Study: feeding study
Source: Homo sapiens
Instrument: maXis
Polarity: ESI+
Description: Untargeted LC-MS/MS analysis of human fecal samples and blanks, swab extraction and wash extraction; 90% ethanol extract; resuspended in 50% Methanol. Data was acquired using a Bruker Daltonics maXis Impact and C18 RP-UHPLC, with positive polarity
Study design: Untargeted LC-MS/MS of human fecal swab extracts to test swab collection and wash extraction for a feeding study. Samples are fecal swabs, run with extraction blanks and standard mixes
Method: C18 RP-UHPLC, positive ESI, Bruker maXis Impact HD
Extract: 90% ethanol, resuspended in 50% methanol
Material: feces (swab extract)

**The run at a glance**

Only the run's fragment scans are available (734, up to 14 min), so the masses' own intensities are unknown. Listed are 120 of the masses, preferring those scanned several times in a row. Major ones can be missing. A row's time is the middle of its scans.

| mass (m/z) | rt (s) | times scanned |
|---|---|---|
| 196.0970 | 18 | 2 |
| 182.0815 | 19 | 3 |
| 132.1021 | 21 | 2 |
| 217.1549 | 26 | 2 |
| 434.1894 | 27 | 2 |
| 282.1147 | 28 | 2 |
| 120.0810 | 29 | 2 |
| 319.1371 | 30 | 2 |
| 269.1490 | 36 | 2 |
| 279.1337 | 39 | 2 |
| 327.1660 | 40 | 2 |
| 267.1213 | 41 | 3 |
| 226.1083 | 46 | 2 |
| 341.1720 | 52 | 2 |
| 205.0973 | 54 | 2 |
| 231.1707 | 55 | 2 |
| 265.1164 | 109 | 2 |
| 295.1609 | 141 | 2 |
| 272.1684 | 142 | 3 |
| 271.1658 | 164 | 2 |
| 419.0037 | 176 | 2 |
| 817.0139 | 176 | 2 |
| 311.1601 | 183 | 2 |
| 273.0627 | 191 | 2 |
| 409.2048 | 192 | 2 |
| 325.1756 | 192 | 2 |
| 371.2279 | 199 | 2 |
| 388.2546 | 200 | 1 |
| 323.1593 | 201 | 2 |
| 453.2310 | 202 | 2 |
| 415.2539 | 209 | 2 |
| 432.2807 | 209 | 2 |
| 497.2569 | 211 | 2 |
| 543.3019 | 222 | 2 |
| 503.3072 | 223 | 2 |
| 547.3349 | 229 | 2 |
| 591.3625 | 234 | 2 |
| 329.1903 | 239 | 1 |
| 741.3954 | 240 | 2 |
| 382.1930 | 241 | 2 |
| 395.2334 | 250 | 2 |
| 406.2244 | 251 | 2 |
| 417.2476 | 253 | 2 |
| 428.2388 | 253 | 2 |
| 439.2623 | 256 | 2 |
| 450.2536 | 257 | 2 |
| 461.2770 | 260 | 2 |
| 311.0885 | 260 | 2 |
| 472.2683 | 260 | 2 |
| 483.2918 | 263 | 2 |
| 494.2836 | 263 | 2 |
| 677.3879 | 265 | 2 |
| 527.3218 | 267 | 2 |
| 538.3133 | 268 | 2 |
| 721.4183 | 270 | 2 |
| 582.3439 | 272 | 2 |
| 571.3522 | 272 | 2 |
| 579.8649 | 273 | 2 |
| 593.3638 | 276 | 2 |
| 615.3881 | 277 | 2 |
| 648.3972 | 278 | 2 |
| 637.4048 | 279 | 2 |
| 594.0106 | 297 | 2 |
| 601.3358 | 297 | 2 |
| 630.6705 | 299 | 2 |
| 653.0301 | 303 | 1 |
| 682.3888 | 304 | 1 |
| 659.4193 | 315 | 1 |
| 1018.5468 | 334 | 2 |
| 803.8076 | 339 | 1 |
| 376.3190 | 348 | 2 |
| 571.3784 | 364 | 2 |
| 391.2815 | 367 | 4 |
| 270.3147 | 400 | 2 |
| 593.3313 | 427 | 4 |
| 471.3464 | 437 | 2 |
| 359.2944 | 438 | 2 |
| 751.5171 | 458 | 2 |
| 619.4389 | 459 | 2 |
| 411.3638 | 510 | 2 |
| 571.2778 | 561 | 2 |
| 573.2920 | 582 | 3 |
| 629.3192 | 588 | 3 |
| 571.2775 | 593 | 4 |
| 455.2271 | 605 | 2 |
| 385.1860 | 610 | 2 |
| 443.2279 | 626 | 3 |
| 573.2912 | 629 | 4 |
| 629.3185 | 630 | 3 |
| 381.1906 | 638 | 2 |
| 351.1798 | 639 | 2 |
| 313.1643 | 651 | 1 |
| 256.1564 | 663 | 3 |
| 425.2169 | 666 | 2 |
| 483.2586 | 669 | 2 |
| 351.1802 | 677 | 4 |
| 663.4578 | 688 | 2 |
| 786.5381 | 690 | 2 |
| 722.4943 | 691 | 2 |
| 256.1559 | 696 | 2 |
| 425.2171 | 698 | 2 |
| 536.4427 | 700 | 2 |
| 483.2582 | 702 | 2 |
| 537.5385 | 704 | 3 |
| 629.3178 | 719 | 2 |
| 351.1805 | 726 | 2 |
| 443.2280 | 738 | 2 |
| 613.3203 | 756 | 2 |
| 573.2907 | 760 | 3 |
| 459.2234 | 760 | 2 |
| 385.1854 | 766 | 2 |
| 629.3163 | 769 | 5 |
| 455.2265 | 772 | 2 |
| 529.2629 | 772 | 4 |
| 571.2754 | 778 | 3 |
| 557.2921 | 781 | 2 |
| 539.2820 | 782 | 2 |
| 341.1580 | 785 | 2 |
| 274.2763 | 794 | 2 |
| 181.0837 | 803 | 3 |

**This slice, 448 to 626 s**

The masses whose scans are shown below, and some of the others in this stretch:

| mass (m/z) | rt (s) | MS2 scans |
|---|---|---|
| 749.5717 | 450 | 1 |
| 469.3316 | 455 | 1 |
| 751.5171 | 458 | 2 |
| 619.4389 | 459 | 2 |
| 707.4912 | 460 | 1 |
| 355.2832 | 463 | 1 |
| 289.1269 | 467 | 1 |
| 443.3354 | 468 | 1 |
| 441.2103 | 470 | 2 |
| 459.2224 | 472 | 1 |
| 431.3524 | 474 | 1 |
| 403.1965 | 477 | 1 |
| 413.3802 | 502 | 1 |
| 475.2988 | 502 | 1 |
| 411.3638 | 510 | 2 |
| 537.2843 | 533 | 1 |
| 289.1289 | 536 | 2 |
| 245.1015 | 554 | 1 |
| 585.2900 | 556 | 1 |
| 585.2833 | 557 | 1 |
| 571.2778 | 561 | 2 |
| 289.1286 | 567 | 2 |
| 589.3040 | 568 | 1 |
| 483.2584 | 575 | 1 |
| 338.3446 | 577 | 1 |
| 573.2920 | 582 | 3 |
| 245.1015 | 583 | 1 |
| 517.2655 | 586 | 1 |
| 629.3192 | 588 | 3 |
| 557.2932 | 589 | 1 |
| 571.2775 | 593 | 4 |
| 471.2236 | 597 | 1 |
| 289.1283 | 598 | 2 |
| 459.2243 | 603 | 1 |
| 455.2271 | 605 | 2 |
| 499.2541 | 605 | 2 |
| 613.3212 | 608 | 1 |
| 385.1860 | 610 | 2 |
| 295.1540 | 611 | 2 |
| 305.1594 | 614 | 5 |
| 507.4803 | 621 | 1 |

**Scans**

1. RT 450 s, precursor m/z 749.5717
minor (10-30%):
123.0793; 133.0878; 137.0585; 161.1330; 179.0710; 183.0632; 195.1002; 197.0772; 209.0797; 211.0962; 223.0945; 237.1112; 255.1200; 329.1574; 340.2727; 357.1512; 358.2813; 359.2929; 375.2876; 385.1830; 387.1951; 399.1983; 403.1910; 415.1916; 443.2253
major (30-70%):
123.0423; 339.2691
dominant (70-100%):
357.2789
Ion formula probably C48H77O6+. Estimated probability 0.54.
Peak formulas, by exact mass: 123.0793: C8H11O+ | 137.0585: C8H9O2+ | 161.1330: C12H17+ | 179.0710: C10H11O3+ | 195.1002: C11H15O3+ | 209.0797: C11H13O4+ | 211.0962: C11H15O4+ | 223.0945: C12H15O4+ | 237.1112: C13H17O4+ | 255.1200: C20H15+ | 329.1574: C23H21O2+ | 339.2691: C24H35O+ | 357.1512: C24H21O3+ | 357.2789: C24H37O2+ | 359.2929: C24H39O2+ | 375.2876: C24H39O3+ | 385.1830: C26H25O3+ | 387.1951: C26H27O3+ | 399.1983: C27H27O3+ | 403.1910: C26H27O4+

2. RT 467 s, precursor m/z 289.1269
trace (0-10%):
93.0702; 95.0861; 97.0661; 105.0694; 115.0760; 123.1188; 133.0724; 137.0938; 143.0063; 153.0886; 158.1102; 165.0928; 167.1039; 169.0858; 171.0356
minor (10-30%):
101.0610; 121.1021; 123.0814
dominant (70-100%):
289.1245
Low-mass fragments fit 123.1188 C9H15+, 121.1021 C9H13+.

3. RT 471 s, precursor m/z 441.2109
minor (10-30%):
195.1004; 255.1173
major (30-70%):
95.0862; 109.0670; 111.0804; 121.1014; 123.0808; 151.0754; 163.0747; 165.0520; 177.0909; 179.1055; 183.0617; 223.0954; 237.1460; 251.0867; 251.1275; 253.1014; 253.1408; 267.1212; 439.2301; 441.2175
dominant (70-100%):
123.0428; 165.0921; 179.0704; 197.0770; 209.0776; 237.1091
Ion formula probably C20H34NaO9+. A better scan would help confirm this. Estimated probability 0.76.
Peak formulas, by exact mass: 95.0862: C7H11+ | 111.0804: C7H11O+ | 121.1014: C9H13+ | 123.0808: C8H11O+ | 151.0754: C9H11O2+ | 165.0520: C7H10NaO3+ | 165.0921: C10H13O2+ | 179.0704: C10H11O3+ | 183.0617: C7H12NaO4+ | 197.0770: C8H14NaO4+ | 209.0776: C9H14NaO4+ | 237.1091: C11H18NaO4+ | 237.1460: C12H22NaO3+ | 251.0867: C11H16NaO5+ | 253.1408: C12H22NaO4+

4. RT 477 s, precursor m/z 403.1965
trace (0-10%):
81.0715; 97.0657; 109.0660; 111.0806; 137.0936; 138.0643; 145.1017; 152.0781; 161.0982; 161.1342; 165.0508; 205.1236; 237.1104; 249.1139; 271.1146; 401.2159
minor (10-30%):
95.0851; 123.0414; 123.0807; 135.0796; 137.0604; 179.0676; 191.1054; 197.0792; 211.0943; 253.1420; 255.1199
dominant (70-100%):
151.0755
Low-mass fragments fit 81.0715 C6H9+.

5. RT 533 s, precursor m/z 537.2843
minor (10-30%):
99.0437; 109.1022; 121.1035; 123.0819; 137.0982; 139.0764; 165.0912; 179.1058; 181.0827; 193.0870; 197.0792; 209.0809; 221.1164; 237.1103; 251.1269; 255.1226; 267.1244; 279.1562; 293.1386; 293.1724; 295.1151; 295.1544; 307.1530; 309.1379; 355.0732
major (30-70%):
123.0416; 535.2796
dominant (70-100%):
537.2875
Low-mass fragments fit 137.0982 C9H13O+, 109.1022 C8H13+.

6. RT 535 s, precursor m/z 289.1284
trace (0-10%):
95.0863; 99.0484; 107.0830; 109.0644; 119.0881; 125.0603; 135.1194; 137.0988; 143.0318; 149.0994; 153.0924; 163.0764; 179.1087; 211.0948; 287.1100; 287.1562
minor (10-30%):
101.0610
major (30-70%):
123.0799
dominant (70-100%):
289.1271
Neutral losses: C6H12O6 to 109.0644. Low-mass fragments fit 95.0863 C7H11+.

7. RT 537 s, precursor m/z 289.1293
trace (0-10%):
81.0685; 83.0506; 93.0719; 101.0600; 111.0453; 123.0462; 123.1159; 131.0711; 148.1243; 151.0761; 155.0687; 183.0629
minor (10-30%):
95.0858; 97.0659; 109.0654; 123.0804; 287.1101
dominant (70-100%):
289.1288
Candidate ion formulas, none certain: C13H21O7+, score 0.55. Top candidate: [M+H]+ of C13H20O7. Assuming C13H21O7+: fragments: 155.0687 C8H11O3+, 151.0761 C9H11O2+, 131.0711 C6H11O3+, 123.1159 C9H15+, 123.0804 C8H11O+, 123.0462 C7H7O2+, 111.0453 C6H7O2+, 109.0654 C7H9O+, 101.0600 C5H9O2+, 97.0659 C6H9O+, 95.0858 C7H11+, 93.0719 C7H9+, 83.0506 C5H7O+, 81.0685 C6H9+. Neutral losses: C6H12O6 to 109.0654.

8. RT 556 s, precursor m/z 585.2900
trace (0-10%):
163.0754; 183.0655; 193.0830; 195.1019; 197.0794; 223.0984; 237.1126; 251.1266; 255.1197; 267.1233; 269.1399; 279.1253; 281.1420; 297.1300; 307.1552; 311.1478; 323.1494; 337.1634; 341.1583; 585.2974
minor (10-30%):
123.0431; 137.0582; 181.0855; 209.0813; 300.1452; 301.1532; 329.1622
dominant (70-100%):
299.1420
Candidate ion formulas, none certain: C29H45O12+, score 0.23.

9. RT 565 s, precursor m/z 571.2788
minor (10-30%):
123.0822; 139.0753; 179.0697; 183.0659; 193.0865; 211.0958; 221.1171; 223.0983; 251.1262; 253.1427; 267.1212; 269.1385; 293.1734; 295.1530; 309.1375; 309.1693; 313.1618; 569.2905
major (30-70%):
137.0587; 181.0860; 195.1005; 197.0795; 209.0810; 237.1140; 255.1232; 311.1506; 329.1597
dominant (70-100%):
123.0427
Candidate ion formulas, none certain: C28H43O12+, score 0.15.

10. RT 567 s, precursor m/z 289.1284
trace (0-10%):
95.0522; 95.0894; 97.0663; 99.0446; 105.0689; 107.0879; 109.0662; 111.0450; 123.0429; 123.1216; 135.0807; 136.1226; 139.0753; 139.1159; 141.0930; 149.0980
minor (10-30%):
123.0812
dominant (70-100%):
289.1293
Candidate ion formulas, none certain: C13H21O7+, score 0.70. Top candidate: [M+H]+ of C13H20O7. Assuming C13H21O7+: assigned product ions: 149.0980 C10H13O+, 141.0930 C8H13O2+, 139.0753 C8H11O2+, 135.0807 C9H11O+, 123.0812 C8H11O+, 123.0429 C7H7O2+, 111.0450 C6H7O2+, 109.0662 C7H9O+, 105.0689 C8H9+, 99.0446 C5H7O2+, 97.0663 C6H9O+. Neutral losses: C6H12O6 to 109.0662.

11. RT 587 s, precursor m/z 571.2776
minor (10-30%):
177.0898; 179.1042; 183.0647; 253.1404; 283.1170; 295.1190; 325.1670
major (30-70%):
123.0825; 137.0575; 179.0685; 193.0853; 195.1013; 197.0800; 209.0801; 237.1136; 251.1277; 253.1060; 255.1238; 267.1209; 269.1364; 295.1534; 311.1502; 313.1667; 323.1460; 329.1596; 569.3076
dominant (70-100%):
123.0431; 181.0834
Low-mass fragments fit 123.0825 C8H11O+.

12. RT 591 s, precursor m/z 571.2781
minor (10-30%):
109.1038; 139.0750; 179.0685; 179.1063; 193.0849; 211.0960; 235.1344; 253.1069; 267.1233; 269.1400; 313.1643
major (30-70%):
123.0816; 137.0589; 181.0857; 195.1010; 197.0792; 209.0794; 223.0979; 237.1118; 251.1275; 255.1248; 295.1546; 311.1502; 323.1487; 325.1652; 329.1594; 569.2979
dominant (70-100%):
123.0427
Candidate ion formulas, none certain: C28H43O12+, score 0.14.

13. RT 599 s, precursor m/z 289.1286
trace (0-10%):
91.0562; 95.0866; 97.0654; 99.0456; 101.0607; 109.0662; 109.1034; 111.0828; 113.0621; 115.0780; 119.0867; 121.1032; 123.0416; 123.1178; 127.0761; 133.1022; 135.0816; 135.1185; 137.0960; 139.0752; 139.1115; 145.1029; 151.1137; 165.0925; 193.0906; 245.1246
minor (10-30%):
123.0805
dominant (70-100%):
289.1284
Ion formula probably C13H21O7+. Estimated probability 0.52.
Peak formulas, by exact mass: 91.0562: C7H7+ | 95.0866: C7H11+ | 97.0654: C6H9O+ | 99.0456: C5H7O2+ | 101.0607: C5H9O2+ | 109.0662: C7H9O+ | 119.0867: C9H11+ | 121.1032: C9H13+ | 123.0805: C8H11O+ | 123.1178: C9H15+ | 127.0761: C7H11O2+ | 133.1022: C10H13+ | 135.0816: C9H11O+ | 135.1185: C10H15+ | 137.0960: C9H13O+ | 139.0752: C8H11O2+ | 139.1115: C9H15O+ | 145.1029: C11H13+ | 151.1137: C10H15O+ | 165.0925: C10H13O2+ | 289.1284: C13H21O7+ precursor

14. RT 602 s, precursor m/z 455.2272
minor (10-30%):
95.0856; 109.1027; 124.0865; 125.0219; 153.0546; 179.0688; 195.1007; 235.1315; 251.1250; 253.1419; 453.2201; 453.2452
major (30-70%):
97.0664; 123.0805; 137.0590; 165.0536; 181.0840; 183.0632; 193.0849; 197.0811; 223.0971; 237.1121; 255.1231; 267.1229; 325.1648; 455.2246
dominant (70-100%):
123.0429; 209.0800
C21H36NaO9+; most likely C21H36O9 as [M+Na]+. No structure assigned. A better scan would help confirm this. Estimated probability 0.81.
Peak formulas, by exact mass: 95.0856: C7H11+ | 97.0664: C6H9O+ | 109.1027: C8H13+ | 123.0805: C8H11O+ | 153.0546: C8H9O3+ | 181.0840: C8H14NaO3+ | 183.0632: C7H12NaO4+ | 251.1250: C12H20NaO4+

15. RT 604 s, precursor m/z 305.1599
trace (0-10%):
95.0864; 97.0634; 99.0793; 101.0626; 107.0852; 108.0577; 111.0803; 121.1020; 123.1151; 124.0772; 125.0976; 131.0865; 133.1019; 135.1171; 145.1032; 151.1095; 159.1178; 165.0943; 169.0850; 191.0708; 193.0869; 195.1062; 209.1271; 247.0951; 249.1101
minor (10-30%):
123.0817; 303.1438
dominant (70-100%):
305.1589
Candidate ion formulas, none certain: C15H21N4O3+, score 0.17. Neutral losses: C6H12O6 to 125.0976. Low-mass fragments fit 133.1019 C10H13+, 121.1020 C9H13+, 95.0864 C7H11+.

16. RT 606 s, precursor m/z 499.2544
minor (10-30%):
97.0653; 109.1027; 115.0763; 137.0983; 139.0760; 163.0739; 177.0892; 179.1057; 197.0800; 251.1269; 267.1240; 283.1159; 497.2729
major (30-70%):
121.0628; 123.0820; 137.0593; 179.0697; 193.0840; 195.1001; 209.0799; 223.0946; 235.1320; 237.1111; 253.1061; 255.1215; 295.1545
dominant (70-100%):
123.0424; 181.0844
Candidate ion formulas, none certain: C25H39O10+, score 0.36. Low-mass fragments fit 109.1027 C8H13+.

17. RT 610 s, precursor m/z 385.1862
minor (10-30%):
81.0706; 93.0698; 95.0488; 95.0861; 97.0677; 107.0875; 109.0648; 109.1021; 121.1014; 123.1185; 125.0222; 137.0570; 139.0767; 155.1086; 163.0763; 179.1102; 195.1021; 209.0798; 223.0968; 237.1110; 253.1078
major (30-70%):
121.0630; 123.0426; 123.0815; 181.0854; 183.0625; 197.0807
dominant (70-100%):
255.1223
Candidate ion formulas, none certain: C20H25N4O4+, score 0.29. Low-mass fragments fit 155.1086 C9H15O2+, 123.1185 C9H15+, 109.1021 C8H13+, 107.0875 C8H11+, 81.0706 C6H9+.

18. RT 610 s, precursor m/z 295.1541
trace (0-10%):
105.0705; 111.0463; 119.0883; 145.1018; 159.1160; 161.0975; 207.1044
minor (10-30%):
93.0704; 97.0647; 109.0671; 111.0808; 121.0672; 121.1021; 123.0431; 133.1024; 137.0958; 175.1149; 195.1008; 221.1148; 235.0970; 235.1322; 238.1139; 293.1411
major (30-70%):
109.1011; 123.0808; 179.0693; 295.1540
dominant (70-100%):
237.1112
Ion formula probably C14H24NaO5+. A better scan would help confirm this. Estimated probability 0.53.
Peak formulas, by exact mass: 93.0704: C7H9+ | 97.0647: C6H9O+ | 105.0705: C8H9+ | 109.1011: C8H13+ | 111.0808: C7H11O+ | 121.1021: C9H13+ | 123.0808: C8H11O+ | 133.1024: C10H13+ | 145.1018: C11H13+ | 161.0975: C11H13O+ | 179.0693: C8H12NaO3+ | 207.1044: C12H15O3+ | 221.1148: C11H18NaO3+ | 235.0970: C11H16NaO4+ | 295.1540: C14H24NaO5+ precursor

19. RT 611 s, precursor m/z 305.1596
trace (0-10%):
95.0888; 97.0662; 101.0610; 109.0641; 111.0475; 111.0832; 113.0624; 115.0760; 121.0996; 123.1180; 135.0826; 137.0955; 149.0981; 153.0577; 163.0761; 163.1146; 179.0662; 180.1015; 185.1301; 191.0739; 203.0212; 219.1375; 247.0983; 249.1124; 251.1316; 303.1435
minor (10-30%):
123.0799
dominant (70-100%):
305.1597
Candidate ion formulas, none certain: C14H25O7+, score 0.66; C15H21N4O3+, score 0.15. Top candidate: [M+H]+ of C14H24O7. Assuming C14H25O7+: fragments: 163.0761 C10H11O2+, 149.0981 C10H13O+, 137.0955 C9H13O+, 135.0826 C9H11O+, 123.1180 C9H15+, 123.0799 C8H11O+, 121.0996 C9H13+, 115.0760 C6H11O2+, 109.0641 C7H9O+, 101.0610 C5H9O2+, 97.0662 C6H9O+.

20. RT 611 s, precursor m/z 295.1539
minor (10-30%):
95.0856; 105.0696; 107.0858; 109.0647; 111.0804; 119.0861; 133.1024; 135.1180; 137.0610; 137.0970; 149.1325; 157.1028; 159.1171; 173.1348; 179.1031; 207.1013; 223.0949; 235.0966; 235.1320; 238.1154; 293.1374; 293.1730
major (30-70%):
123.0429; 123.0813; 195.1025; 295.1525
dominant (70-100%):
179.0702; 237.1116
Candidate ion formulas, none certain: C16H23O5+, score 0.62. Top candidate: [M+H]+ of C16H22O5. Assuming C16H23O5+: fragments: 237.1116 C13H17O4+, 235.1320 C14H19O3+, 235.0966 C13H15O4+, 223.0949 C12H15O4+, 207.1013 C12H15O3+, 195.1025 C11H15O3+, 179.0702 C10H11O3+, 173.1348 C13H17+, 159.1171 C12H15+, 157.1028 C12H13+, 149.1325 C11H17+, 137.0970 C9H13O+, 137.0610 C8H9O2+, 135.1180 C10H15+, 133.1024 C10H13+, 123.0813 C8H11O+, 123.0429 C7H7O2+, 119.0861 C9H11+, 111.0804 C7H11O+, 109.0647 C7H9O+, 107.0858 C8H11+, 105.0696 C8H9+, 95.0856 C7H11+. Neutral losses: C2H4O2 to 235.1320, C6H10O5 to 133.1024.

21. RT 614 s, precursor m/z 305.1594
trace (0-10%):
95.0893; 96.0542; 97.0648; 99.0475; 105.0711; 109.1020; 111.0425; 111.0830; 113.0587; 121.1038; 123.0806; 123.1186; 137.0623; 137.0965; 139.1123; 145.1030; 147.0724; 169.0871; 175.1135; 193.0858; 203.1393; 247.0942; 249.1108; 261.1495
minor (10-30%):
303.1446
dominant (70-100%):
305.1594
Candidate ion formulas, none certain: C14H25O7+, score 0.47. Low-mass fragments fit 123.1186 C9H15+, 109.1020 C8H13+.

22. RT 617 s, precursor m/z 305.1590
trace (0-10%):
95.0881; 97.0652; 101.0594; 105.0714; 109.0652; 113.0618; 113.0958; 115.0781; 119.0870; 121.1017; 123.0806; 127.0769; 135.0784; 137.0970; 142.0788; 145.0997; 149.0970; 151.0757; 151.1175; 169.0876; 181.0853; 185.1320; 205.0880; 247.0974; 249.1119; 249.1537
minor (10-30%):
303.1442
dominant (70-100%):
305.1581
Candidate ion formulas, none certain: C14H25O7+, score 0.60. Top candidate: [M+H]+ of C14H24O7. Assuming C14H25O7+: peaks explained: 205.0880 C12H13O3+, 169.0876 C9H13O3+, 151.0757 C9H11O2+, 149.0970 C10H13O+, 145.0997 C11H13+, 137.0970 C9H13O+, 127.0769 C7H11O2+, 123.0806 C8H11O+, 121.1017 C9H13+, 119.0870 C9H11+, 113.0958 C7H13O+, 113.0618 C6H9O2+, 109.0652 C7H9O+, 105.0714 C8H9+, 101.0594 C5H9O2+, 97.0652 C6H9O+.

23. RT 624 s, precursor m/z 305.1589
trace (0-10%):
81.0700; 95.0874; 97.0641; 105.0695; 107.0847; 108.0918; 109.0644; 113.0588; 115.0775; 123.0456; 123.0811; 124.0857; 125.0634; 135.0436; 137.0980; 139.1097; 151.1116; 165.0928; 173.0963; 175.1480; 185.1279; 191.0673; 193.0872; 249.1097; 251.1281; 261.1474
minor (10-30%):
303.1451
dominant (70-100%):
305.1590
Candidate ion formulas, none certain: C15H21N4O3+, score 0.08. Neutral losses: 3 H2O to 251.1281. Low-mass fragments fit 137.0980 C9H13O+, 115.0775 C6H11O2+, 95.0874 C7H11+.

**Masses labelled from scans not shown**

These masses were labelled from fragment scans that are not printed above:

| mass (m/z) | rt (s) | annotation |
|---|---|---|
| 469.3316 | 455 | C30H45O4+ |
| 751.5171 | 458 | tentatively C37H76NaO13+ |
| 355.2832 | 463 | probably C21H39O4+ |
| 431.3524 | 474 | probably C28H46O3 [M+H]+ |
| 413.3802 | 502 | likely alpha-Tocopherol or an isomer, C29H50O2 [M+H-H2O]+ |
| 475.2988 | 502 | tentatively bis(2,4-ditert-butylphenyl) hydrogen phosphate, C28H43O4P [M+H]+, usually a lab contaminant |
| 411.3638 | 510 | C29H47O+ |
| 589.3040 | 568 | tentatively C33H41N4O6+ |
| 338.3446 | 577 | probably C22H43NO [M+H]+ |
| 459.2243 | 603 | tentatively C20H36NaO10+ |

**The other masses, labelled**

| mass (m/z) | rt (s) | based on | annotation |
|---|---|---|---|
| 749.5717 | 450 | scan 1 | tentatively C48H77O6+ |
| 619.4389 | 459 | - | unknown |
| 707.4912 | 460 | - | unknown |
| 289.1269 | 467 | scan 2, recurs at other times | unknown (perhaps background, or a peak's tail) |
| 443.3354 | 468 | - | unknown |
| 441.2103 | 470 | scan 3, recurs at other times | tentatively C20H34NaO9+ (perhaps background, or a peak's tail) |
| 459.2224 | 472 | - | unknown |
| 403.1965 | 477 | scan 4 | unknown |
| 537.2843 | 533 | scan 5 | unknown |
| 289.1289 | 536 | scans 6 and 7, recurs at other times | unknown (perhaps background, or a peak's tail) |
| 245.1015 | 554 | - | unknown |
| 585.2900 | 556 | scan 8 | unknown |
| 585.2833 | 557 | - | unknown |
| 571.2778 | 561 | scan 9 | unknown |
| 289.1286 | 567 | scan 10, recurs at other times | unknown (perhaps background, or a peak's tail) |
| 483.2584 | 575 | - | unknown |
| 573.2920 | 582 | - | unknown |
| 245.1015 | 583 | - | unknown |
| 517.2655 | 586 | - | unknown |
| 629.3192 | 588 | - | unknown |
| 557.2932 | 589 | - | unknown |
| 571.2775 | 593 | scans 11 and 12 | unknown |
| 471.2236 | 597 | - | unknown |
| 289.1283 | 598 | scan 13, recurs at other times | tentatively C13H21O7+ (perhaps background, or a peak's tail) |
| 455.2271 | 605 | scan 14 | probably C21H36O9 [M+Na]+ |
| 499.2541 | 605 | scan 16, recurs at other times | unknown (perhaps background, or a peak's tail) |
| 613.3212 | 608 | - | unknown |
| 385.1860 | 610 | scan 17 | unknown |
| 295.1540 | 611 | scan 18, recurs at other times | tentatively C14H24NaO5+ (perhaps background, or a peak's tail) |
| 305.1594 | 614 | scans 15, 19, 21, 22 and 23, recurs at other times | unknown (perhaps background, or a peak's tail) |
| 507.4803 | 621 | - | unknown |